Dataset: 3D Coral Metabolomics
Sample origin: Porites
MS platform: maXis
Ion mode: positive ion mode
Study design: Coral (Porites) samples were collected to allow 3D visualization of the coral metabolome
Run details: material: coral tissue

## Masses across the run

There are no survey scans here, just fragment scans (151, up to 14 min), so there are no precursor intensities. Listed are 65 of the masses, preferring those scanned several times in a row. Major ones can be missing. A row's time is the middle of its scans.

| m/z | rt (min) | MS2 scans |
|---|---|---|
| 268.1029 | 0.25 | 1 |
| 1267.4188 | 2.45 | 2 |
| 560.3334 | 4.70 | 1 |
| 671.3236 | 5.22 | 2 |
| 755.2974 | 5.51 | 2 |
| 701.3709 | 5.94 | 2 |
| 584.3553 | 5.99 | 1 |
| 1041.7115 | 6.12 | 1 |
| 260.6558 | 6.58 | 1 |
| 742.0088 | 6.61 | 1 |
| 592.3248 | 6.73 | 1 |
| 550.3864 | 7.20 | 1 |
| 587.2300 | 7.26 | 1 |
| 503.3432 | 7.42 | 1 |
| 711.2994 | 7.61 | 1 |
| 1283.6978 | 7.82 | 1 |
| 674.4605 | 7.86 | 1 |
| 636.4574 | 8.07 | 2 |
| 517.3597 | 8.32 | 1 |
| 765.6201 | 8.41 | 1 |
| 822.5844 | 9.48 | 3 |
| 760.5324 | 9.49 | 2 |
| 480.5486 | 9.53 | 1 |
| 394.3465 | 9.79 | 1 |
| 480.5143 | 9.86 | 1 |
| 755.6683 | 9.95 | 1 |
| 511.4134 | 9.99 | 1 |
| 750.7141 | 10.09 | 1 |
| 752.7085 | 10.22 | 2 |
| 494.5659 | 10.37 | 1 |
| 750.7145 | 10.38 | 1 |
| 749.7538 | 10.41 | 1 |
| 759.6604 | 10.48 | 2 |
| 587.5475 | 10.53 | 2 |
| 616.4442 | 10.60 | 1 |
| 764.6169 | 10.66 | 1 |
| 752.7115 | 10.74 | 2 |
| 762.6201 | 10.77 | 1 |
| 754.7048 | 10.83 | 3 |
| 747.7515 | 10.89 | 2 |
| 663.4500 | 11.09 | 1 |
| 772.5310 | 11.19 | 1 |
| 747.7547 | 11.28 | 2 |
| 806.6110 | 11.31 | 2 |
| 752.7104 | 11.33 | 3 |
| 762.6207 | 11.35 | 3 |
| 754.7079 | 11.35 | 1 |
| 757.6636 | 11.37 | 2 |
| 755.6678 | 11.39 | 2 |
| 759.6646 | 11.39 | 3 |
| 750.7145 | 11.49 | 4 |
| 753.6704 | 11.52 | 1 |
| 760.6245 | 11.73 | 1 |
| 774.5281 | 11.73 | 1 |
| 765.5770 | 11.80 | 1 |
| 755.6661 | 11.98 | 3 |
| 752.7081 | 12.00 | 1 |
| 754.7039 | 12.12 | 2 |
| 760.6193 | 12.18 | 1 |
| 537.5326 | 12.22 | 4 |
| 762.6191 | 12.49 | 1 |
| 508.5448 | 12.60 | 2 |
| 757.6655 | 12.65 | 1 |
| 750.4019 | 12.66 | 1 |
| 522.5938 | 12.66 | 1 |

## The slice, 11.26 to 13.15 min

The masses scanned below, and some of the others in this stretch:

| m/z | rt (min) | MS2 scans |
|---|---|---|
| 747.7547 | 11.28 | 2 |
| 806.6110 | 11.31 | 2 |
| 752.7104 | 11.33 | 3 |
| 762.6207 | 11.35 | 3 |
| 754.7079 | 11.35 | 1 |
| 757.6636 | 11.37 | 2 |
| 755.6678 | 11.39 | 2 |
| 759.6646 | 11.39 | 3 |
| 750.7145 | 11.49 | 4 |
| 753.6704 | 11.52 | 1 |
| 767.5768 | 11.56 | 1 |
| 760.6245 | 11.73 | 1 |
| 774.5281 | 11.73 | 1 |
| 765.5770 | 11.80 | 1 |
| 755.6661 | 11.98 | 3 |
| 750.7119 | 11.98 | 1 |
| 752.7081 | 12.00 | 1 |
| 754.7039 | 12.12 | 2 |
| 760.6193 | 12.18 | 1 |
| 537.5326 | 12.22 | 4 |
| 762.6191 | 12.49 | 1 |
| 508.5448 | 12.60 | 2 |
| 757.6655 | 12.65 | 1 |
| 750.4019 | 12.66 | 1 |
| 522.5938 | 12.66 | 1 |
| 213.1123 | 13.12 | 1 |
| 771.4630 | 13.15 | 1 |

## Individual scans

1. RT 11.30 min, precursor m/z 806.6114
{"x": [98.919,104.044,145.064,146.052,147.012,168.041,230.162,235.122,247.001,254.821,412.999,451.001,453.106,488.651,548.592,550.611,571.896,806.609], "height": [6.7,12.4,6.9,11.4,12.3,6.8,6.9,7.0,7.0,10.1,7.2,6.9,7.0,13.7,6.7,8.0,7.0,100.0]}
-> Tentative composition C45H85NNaO9+. This ion alone may not settle the call.

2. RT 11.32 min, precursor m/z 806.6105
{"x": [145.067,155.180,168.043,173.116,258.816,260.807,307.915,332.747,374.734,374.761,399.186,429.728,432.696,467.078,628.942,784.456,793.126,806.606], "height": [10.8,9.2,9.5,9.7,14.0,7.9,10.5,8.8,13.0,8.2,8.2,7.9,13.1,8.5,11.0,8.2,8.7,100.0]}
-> Tentative composition C45H85NNaO9+. This ion alone may not settle the call.

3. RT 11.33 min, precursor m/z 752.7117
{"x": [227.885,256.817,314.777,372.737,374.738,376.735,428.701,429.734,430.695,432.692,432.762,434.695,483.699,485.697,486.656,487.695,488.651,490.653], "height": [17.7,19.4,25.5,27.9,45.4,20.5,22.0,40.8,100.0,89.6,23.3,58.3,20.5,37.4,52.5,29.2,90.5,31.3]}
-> Tentative composition C47H94NO5+. Much of the strong signal is not assigned to this ion.

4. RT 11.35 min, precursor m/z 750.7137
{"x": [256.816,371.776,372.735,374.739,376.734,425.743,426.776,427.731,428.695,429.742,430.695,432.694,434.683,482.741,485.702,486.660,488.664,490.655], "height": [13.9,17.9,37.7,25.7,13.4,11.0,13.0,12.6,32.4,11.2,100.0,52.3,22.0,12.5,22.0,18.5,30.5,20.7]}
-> Tentative composition C51H92NO2+. Much of the strong signal is not assigned to this ion.

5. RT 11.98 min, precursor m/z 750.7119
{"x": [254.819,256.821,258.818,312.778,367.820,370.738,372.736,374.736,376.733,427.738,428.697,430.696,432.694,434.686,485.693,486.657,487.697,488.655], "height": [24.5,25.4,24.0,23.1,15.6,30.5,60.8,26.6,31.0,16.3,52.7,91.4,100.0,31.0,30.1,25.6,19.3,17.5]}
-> Tentative composition C51H92NO2+. Much of the strong signal is not assigned to this ion.

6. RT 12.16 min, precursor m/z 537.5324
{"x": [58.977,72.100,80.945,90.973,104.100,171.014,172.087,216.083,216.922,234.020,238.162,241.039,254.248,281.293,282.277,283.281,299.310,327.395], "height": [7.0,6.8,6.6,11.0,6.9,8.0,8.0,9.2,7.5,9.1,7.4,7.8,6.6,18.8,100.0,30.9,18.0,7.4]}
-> Likely formula C34H68N2O2 ([M+H]+, ion C34H69N2O2+). A better scan would help confirm this.
Possible structures for C34H68N2O2 [M+H]+ (probability):
- N-[2-(hexadecanoylamino)ethyl]hexadecanamide, CCCCCCCCCCCCCCCC(=O)NCCNC(=O)CCCCCCCCCCCCCCC, p=15%
- not listed, p=85%
Annotated peaks:
- 254.248 C16H32NO+
- 281.293 C18H37N2+
- 282.277 C18H36NO+

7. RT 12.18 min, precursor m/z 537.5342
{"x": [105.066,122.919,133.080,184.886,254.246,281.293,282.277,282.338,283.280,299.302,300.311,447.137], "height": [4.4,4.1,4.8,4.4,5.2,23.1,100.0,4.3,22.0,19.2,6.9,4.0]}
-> Tentative composition C34H69N2O2+. A better scan would help confirm this.
Possible structures for C34H68N2O2 [M+H]+ (probability):
- N-[2-(hexadecanoylamino)ethyl]hexadecanamide, CCCCCCCCCCCCCCCC(=O)NCCNC(=O)CCCCCCCCCCCCCCC, p=15%
- 2-hexyl-N-[2-(2-hexyldecanoylamino)ethyl]decanamide, CCCCCCCCC(CCCCCC)C(=O)NCCNC(=O)C(CCCCCC)CCCCCCCC, p=3%
- not listed, p=82%
Annotated peaks:
- 105.066 C3H9N2O2+
- 254.246 C16H32NO+
- 281.293 C18H37N2+
- 282.277 C18H36NO+

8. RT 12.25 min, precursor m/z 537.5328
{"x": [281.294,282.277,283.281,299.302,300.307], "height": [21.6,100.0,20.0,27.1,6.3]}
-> Tentative composition C34H69N2O2+. A better scan would help confirm this.
Possible structures for C34H68N2O2 [M+H]+ (probability):
- N-[2-(hexadecanoylamino)ethyl]hexadecanamide, CCCCCCCCCCCCCCCC(=O)NCCNC(=O)CCCCCCCCCCCCCCC, p=15%
- 2-hexyl-N-[2-(2-hexyldecanoylamino)ethyl]decanamide, CCCCCCCCC(CCCCCC)C(=O)NCCNC(=O)C(CCCCCC)CCCCCCCC, p=3%
- not listed, p=82%
Annotated peaks:
- 281.294 C18H37N2+
- 282.277 C18H36NO+

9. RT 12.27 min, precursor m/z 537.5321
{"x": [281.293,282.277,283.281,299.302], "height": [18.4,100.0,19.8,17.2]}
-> Tentative composition C34H69N2O2+. A better scan would help confirm this.
Possible structures for C34H68N2O2 [M+H]+ (probability):
- N-[2-(hexadecanoylamino)ethyl]hexadecanamide, CCCCCCCCCCCCCCCC(=O)NCCNC(=O)CCCCCCCCCCCCCCC, p=15%
- 2-hexyl-N-[2-(2-hexyldecanoylamino)ethyl]decanamide, CCCCCCCCC(CCCCCC)C(=O)NCCNC(=O)C(CCCCCC)CCCCCCCC, p=3%
- not listed, p=82%
Annotated peaks:
- 281.293 C18H37N2+
- 282.277 C18H36NO+

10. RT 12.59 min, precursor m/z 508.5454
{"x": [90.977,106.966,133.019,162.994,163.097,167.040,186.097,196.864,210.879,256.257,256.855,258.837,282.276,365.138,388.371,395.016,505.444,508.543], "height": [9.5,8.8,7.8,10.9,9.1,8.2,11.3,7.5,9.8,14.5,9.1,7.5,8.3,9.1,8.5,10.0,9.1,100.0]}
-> Tentative composition C34H70NO+. A better scan would help confirm this.

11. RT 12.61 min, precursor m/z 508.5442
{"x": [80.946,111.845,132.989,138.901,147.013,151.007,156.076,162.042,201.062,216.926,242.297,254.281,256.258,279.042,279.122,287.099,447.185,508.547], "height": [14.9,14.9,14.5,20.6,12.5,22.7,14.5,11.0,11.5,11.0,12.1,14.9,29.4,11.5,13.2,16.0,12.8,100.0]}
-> Tentative composition C34H70NO+. A better scan would help confirm this. Much of the strong signal is not assigned to this ion.

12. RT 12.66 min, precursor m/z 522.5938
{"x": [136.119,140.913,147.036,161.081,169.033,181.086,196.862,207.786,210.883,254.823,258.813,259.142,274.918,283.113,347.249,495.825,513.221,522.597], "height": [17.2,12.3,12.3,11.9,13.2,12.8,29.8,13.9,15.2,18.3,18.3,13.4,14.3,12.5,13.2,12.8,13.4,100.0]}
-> Tentative composition C36H76N+. A better scan would help confirm this. Much of the strong signal is not assigned to this ion.

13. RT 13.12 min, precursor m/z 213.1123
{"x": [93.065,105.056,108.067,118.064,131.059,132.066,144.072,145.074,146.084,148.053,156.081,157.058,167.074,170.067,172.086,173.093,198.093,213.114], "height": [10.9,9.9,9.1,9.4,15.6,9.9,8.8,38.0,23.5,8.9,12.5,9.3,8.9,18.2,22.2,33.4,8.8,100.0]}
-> Tentative composition C11H17O4+. The call may need more than this one scan. Much of the strong signal is not assigned to this ion.

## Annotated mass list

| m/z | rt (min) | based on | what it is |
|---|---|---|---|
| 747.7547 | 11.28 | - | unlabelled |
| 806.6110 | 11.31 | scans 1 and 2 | tentatively C45H85NNaO9+ |
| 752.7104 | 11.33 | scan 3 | tentatively C47H94NO5+ (the spectrum may be mixed) |
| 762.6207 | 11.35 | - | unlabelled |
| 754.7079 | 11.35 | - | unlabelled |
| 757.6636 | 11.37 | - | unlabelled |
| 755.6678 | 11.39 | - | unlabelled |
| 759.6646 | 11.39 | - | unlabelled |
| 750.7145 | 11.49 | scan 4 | tentatively C51H92NO2+ (the spectrum may be mixed) |
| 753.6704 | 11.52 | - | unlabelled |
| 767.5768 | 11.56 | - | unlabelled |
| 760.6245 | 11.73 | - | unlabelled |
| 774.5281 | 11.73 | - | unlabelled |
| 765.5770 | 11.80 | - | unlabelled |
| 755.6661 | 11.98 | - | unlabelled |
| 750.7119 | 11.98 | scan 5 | tentatively C51H92NO2+ (the spectrum may be mixed) |
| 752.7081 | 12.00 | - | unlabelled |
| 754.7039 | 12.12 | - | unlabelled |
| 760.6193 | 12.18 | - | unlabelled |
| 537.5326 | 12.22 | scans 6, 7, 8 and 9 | probably C34H68N2O2 [M+H]+ |
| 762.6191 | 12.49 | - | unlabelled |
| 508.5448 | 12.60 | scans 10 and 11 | tentatively C34H70NO+ |
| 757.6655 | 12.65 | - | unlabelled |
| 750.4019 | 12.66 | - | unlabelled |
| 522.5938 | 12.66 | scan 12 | tentatively C36H76N+ (the spectrum may be mixed) |
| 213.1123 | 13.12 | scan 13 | tentatively C11H17O4+ (the spectrum may be mixed) |
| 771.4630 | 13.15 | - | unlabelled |